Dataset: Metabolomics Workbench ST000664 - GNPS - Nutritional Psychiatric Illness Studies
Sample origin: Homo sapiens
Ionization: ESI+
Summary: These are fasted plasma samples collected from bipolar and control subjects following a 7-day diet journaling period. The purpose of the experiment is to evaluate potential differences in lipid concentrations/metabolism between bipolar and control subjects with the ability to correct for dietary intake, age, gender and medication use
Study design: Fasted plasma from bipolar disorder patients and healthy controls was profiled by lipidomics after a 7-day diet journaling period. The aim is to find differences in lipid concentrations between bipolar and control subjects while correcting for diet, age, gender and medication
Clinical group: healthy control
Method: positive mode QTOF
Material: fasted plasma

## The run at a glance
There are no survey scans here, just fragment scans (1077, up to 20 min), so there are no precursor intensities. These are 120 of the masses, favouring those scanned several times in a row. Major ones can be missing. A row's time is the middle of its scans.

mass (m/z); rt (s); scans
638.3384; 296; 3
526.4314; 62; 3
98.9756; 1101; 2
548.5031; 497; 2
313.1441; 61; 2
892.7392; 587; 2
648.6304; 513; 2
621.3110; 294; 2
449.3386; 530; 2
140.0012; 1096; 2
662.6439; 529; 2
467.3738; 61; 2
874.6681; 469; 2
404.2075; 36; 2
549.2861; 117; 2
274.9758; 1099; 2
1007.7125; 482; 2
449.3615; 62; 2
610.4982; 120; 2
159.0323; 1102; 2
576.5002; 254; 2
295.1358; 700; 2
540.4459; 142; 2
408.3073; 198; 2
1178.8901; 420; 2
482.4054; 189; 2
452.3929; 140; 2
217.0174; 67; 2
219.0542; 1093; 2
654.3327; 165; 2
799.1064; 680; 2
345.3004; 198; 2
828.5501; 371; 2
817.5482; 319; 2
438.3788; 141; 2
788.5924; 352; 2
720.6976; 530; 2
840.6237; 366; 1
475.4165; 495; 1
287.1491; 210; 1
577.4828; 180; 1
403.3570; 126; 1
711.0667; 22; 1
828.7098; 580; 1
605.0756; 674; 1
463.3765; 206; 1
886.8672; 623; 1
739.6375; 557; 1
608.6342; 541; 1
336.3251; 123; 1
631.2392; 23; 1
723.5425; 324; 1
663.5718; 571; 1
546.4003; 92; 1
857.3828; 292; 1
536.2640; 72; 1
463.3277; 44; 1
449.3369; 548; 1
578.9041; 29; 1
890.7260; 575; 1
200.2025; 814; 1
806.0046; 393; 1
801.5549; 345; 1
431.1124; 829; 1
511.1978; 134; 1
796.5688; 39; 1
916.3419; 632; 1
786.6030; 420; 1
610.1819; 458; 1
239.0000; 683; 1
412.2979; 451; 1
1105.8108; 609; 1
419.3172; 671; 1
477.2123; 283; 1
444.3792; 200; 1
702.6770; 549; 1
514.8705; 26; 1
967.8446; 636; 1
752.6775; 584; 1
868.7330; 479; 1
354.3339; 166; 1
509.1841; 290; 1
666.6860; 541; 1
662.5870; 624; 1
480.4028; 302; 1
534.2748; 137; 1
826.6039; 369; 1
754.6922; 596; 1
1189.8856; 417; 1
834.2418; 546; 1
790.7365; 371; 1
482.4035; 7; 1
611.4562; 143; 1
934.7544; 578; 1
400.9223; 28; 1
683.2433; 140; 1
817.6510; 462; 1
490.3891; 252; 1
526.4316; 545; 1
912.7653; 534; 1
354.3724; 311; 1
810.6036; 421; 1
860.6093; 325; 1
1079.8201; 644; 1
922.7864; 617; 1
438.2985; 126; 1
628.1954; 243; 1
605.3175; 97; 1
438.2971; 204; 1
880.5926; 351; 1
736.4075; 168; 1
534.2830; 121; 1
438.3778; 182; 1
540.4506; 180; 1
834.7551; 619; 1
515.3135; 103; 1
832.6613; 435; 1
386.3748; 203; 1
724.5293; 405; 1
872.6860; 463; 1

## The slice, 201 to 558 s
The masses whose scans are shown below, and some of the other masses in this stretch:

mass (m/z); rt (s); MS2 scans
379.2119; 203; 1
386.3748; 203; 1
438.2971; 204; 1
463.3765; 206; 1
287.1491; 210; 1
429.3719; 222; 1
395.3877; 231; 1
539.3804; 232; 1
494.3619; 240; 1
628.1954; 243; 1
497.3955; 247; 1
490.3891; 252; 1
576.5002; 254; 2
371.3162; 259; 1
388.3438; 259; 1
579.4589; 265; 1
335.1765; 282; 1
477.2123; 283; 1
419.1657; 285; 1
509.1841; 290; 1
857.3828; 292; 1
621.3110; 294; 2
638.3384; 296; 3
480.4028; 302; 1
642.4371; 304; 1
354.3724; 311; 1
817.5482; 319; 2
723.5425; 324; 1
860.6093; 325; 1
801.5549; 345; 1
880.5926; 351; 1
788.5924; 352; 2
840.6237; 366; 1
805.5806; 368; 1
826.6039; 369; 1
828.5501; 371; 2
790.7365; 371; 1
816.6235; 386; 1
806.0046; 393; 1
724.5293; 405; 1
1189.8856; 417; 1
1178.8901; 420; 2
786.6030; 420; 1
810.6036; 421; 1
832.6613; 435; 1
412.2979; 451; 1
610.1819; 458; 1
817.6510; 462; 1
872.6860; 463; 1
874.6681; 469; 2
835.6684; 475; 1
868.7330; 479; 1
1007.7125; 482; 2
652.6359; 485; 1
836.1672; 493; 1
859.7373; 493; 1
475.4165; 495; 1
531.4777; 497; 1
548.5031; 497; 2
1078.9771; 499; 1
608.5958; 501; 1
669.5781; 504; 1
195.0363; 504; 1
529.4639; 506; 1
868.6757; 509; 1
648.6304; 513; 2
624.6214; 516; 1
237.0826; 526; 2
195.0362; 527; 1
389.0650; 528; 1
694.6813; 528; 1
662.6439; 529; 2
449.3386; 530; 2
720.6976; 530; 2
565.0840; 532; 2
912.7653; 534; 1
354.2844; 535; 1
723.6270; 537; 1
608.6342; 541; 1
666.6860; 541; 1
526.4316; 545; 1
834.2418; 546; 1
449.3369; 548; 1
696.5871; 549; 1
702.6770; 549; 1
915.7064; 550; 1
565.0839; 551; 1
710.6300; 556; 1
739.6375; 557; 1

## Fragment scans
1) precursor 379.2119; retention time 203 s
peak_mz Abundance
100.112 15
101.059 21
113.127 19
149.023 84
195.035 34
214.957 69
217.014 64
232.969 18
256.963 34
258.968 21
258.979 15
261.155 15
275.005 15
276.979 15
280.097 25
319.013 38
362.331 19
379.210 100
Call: Ion formula probably C21H31O6+. A better scan would help confirm this.

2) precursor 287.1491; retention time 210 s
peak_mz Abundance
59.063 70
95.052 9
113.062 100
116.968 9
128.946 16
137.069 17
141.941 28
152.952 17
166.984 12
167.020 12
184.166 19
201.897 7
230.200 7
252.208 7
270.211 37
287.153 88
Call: Ion formula probably C14H23O6+. This ion alone may not settle the call.

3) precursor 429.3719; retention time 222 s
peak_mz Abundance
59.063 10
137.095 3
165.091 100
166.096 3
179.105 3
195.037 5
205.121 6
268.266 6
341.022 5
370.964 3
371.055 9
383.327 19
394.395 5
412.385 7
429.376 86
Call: Ion formula probably C29H49O2+. A better scan would help confirm this.
Peak assignments: 165.091 C10H13O2+ | 429.376 C29H49O2+ precursor

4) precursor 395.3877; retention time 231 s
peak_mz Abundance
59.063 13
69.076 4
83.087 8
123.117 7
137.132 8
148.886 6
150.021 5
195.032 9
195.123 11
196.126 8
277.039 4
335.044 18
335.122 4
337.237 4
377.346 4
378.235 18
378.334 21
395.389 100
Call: Ion formula probably C26H51O2+. A better scan would help confirm this.

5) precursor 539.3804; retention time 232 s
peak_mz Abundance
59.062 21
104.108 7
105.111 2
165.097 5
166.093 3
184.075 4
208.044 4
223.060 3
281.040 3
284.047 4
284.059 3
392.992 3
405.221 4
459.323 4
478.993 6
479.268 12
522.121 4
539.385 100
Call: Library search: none. No confident formula. Fragments with one fitting formula: 104.108 C5H14NO+, 59.062 C2H7N2+. Commonly read as 104.108 (choline), though other structures fit.

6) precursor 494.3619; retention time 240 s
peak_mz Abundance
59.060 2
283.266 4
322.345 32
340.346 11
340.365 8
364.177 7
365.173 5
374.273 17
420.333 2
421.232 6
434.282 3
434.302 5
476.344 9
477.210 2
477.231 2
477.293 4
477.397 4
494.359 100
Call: Ion formula probably C25H53NO6P+.

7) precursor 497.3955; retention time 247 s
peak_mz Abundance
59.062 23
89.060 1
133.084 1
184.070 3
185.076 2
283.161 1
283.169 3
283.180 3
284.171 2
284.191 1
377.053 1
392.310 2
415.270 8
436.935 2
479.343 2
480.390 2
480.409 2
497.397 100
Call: Composition C28H53N2O5+; not identified further. This ion alone may not settle the call.

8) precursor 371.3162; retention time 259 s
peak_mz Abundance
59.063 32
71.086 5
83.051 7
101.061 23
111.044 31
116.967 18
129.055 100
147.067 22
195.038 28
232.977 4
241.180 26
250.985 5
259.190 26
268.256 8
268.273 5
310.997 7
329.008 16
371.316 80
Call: [M+H]+ of C22H42O4, probably Di(2-ethylhexyl) adipate, CCCCC(CC)COC(=O)CCCCC(=O)OCC(CC)CCCC. Likely class: Fatty Acyls. A better scan would help confirm this.
Candidates for C22H42O4 [M+H]+, with the chance of each: Di(2-ethylhexyl) adipate, CCCCC(CC)COC(=O)CCCCC(=O)OCC(CC)CCCC, p=70% | Dioctyl adipate, CCCCCCCCOC(=O)CCCCC(=O)OCCCCCCCC, p=4% | something else, p=26%
Peak assignments: 71.086 C5H11+ | 101.061 C5H9O2+ | 111.044 C6H7O2+ | 129.055 C6H9O3+ | 241.180 C14H25O3+ (piece *C(=O)CCCCC(=O)OCC(CC)CCCC) | 259.190 C14H27O4+ (piece *OC(=O)CCCCC(=O)OCC(CC)CCCC) | 371.316 C22H43O4+ precursor

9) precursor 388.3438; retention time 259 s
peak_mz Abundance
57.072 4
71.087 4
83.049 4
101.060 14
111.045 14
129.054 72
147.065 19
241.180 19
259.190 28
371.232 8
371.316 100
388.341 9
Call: Elutes with scan 8, and the two masses fit one molecule, C22H42O4, as [M+H]+ there and [M+NH4]+ here. [M+NH4]+ of C22H42O4, probably Di(2-ethylhexyl) adipate, CCCCC(CC)COC(=O)CCCCC(=O)OCC(CC)CCCC.
Candidates for C22H42O4 [M+NH4]+, with the chance of each: Di(2-ethylhexyl) adipate, CCCCC(CC)COC(=O)CCCCC(=O)OCC(CC)CCCC, p=85% | Dioctyl adipate, CCCCCCCCOC(=O)CCCCC(=O)OCCCCCCCC, p=7% | something else, p=8%
Peak assignments: 83.049 C5H7O+ | 101.060 C5H9O2+ | 111.045 C6H7O2+ | 129.054 C6H9O3+ | 147.065 C6H11O4+ | 259.190 C14H27O4+ (piece *OC(=O)CCCCC(=O)OCC(CC)CCCC) | 371.316 C22H43O4+ loss of NH3 | 388.341 C22H46NO4+ precursor

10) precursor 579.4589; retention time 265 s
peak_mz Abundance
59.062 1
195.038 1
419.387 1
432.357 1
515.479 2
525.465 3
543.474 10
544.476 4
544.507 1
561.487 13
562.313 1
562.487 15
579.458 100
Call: Ion formula probably C33H64NaO6+. This ion alone may not settle the call.

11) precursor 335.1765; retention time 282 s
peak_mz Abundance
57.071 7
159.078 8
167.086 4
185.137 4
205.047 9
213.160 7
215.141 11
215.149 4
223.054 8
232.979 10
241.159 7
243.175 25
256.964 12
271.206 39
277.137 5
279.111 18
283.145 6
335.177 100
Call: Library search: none. No confident formula. Fragments with one fitting formula: 57.071 C4H9+.

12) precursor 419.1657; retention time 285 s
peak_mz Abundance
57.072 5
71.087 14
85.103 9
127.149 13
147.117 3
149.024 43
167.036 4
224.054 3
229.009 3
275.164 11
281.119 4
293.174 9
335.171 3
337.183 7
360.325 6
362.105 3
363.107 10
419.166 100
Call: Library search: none. No confident formula. Fragments with one fitting formula: 147.117 C11H15+, 127.149 C9H19+.

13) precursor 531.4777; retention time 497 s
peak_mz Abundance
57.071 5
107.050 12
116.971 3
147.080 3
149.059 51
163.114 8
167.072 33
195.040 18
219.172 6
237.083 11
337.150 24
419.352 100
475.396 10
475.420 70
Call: Composition C35H63O3+; not identified further. A better scan would help confirm this.

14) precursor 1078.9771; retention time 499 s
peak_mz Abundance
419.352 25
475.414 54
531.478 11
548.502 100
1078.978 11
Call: Composition C70H128NO6+; not identified further. This ion alone may not settle the call. Some main peaks are unassigned, so the spectrum may be mixed.

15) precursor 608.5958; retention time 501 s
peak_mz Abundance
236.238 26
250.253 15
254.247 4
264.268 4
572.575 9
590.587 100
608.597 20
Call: Tentatively the lipid Cer 39:1;O2 (C39H77NO3, [M+H]+).
Peak assignments: 236.238 C16H30N+ | 250.253 C17H32N+ | 254.247 C16H32NO+ | 572.575 C39H74NO+ loss of 2 H2O | 590.587 C39H76NO2+ loss of H2O | 608.597 C39H78NO3+ precursor

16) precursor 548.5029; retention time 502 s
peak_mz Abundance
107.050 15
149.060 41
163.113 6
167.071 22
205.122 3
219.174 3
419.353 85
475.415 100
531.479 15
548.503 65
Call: Likely Irganox 1076, CCCCCCCCCCCCCCCCCCOC(=O)CCc1cc(C(C)(C)C)c(O)c(C(C)(C)C)c1 or a close isomer (C35H62O3, [M+NH4]+). Likely class: Fatty Acyls.
Peak assignments: 107.050 C7H7O+ | 149.060 C9H9O2+ | 163.113 C11H15O+ | 167.071 C9H11O3+ | 419.353 C27H47O3+ | 475.415 C31H55O3+ loss of C4H11N | 531.479 C35H63O3+ loss of NH3 | 548.503 C35H66NO3+ precursor

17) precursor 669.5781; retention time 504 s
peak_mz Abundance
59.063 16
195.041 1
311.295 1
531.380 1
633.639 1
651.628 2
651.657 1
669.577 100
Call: Ion formula probably C39H77N2O6+. This ion alone may not settle the call.

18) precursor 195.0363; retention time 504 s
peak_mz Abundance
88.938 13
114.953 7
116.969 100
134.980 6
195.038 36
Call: Reads as inorganic or metal-containing ion.

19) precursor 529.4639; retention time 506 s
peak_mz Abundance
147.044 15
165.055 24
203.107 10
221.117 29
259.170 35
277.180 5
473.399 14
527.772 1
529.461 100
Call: [M+H]+ of C35H60O3; a weak lead is CCCCCCCCCCCCCCCCCCOC(=O)C=Cc1cc(C(C)(C)C)c(O)c(C(C)(C)C)c1 or something close to it.
Peak assignments: 147.044 C9H7O2+ | 165.055 C9H9O3+ | 203.107 C13H15O2+ | 221.117 C13H17O3+ | 259.170 C17H23O2+ | 277.180 C17H25O3+ | 473.399 C31H53O3+ loss of C4H8 | 529.461 C35H61O3+ precursor

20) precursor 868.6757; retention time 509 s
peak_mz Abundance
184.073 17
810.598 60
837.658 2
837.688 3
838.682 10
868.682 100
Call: Tentatively the lipid PC 40:0 (C48H96NO8P, [M+Na]+).
Peak assignments: 810.598 C44H86NNaO8P+ loss of C4H10 | 868.682 C48H96NNaO8P+ precursor

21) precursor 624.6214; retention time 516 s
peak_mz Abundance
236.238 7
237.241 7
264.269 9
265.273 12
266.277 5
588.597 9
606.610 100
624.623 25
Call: Ion formula probably C40H80NO3+. The selected precursor is its M+2 isotope peak.

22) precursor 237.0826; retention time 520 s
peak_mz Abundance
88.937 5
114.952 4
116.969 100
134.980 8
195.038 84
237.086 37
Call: Reads as inorganic or metal-containing ion.

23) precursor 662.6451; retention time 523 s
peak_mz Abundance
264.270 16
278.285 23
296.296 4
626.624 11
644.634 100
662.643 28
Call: Tentatively the lipid Cer 43:2;O2 (C43H83NO3, [M+H]+).
Peak assignments: 264.270 C18H34N+ | 278.285 C19H36N+ | 626.624 C43H80NO+ loss of 2 H2O | 644.634 C43H82NO2+ loss of H2O | 662.643 C43H84NO3+ precursor

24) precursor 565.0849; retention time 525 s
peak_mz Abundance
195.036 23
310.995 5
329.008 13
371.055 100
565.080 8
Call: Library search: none. Candidate ion formulas, none certain: C27H22N2O8PS+ 0.10.

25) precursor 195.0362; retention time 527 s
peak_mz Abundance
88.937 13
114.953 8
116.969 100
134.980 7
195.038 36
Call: Reads as inorganic or metal-containing ion.

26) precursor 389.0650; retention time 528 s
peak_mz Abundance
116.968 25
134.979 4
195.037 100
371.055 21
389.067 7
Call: Possibly a dimer of the ion at 195.037. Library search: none. No confident formula. Neutral losses: H2O to 371.055.

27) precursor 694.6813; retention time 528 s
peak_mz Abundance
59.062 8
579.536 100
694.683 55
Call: Reads as inorganic or metal-containing ion.

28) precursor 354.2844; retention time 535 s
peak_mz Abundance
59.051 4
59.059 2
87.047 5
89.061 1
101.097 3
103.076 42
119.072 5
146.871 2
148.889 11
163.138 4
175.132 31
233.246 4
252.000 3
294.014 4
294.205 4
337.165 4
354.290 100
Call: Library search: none. No confident formula. Fragments with one fitting formula: 119.072 C5H11O3+, 103.076 C5H11O2+, 101.097 C6H13O+.

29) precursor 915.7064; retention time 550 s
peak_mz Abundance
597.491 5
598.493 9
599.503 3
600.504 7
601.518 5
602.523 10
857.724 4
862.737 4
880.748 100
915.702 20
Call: Ion formula probably C57H96NaO7+. This ion alone may not settle the call. Some main peaks are unassigned, so the spectrum may be mixed.

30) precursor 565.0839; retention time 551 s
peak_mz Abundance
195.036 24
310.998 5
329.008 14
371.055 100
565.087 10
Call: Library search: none. Candidate ion formulas, none certain: C16H27N2O16P2+ 0.20.

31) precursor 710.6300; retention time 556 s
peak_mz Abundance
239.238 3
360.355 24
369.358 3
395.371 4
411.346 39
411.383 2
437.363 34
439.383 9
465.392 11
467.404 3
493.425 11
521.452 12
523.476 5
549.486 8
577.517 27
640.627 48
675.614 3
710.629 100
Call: Composition C43H84NO6+; not identified further. A better scan would help confirm this.

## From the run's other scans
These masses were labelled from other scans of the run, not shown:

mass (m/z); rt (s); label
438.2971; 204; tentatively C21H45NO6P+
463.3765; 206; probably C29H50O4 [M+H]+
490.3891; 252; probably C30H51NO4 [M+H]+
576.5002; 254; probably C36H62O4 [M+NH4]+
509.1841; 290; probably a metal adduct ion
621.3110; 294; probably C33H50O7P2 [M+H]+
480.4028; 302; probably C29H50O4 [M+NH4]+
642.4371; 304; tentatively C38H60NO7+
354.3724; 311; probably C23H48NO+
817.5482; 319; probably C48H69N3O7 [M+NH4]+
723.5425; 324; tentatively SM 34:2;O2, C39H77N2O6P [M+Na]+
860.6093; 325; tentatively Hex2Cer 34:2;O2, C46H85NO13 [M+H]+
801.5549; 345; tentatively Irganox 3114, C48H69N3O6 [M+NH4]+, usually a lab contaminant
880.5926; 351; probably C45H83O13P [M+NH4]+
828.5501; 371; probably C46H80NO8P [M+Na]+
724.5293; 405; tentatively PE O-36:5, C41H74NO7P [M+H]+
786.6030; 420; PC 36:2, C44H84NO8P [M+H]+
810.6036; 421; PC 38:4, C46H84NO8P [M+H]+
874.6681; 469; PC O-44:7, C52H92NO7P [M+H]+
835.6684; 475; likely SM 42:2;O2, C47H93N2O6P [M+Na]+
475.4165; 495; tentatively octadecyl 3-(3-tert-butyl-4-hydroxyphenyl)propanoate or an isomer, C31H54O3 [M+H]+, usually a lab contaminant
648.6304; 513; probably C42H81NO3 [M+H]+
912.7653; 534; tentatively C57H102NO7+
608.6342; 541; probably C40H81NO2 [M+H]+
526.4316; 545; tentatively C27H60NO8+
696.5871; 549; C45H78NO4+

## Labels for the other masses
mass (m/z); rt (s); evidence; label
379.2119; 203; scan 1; tentatively C21H31O6+
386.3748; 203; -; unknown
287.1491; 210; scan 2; tentatively C14H23O6+
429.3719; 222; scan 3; tentatively C29H49O2+
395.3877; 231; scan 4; tentatively C26H51O2+
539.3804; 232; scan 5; unknown
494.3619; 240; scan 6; tentatively C25H53NO6P+
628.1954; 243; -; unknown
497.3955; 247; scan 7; probably C28H53N2O5+
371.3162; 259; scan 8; likely Di(2-ethylhexyl) adipate, C22H42O4 [M+H]+, usually a lab contaminant
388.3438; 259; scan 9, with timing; probably [M+NH4]+ of the molecule that gives 371.3162 (likely Di(2-ethylhexyl) adipate), usually a lab contaminant
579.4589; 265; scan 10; tentatively C33H64NaO6+
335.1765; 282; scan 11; unknown
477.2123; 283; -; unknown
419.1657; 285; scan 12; unknown
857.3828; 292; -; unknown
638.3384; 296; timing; probably [M+NH4]+ of the molecule that gives 621.3110 (C33H50O7P2)
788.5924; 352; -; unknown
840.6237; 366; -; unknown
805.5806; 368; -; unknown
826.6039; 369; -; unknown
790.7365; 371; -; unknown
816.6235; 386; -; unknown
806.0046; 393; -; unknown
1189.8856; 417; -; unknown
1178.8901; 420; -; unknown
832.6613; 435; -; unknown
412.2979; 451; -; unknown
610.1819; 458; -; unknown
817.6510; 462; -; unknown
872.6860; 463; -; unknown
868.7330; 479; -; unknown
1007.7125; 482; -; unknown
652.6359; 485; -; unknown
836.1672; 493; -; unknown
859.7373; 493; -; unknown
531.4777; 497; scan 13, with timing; probably [M+H]+ of the molecule that gives 548.5031 (likely Irganox 1076 or an isomer), usually a lab contaminant
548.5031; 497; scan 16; likely Irganox 1076 or an isomer, C35H62O3 [M+NH4]+, usually a lab contaminant
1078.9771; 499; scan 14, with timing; probably [2M+NH4]+ of the molecule that gives 548.5031 (likely Irganox 1076 or an isomer), usually a lab contaminant
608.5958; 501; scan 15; tentatively Cer 39:1;O2, C39H77NO3 [M+H]+
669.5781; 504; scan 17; tentatively C39H77N2O6+
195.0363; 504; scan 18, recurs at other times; probably an inorganic or metal-containing ion (perhaps background, or a peak's tail)
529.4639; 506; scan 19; tentatively CCCCCCCCCCCCCCCCCCOC(=O)C=Cc1cc(C(C)(C)C)c(O)c(C(C)(C)C)c1 or an isomer, C35H60O3 [M+H]+, usually a lab contaminant
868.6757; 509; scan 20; tentatively PC 40:0, C48H96NO8P [M+Na]+
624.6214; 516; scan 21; perhaps an isotope peak of C40H80NO3+
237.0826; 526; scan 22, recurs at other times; probably an inorganic or metal-containing ion (perhaps background, or a peak's tail)
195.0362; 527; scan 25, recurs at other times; probably an inorganic or metal-containing ion (perhaps background, or a peak's tail)
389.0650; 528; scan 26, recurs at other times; unknown (perhaps background, or a peak's tail)
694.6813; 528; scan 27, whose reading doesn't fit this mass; unknown
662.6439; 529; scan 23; tentatively Cer 43:2;O2, C43H83NO3 [M+H]+
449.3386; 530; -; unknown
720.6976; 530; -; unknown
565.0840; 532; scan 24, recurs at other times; unknown (perhaps background, or a peak's tail)
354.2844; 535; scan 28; unknown
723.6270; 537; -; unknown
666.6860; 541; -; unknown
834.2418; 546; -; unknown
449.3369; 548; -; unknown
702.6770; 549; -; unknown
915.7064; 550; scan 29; tentatively C57H96NaO7+ (the spectrum may be mixed)
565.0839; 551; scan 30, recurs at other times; unknown (perhaps background, or a peak's tail)
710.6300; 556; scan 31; probably C43H84NO6+
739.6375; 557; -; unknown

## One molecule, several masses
- At 259 s, 2 masses probably come from one molecule, likely Di(2-ethylhexyl) adipate (C22H42O4), usually a lab contaminant: 371.3162 [M+H]+ and 388.3438 [M+NH4]+.
- At 294 s, 2 masses probably come from one molecule, C33H50O7P2: 621.3110 [M+H]+ and 638.3384 [M+NH4]+.
- At 497 s, 3 masses probably come from one molecule, likely Irganox 1076 or an isomer (C35H62O3), usually a lab contaminant: 548.5031 [M+NH4]+, 531.4777 [M+H]+ and 1078.9771 [2M+NH4]+.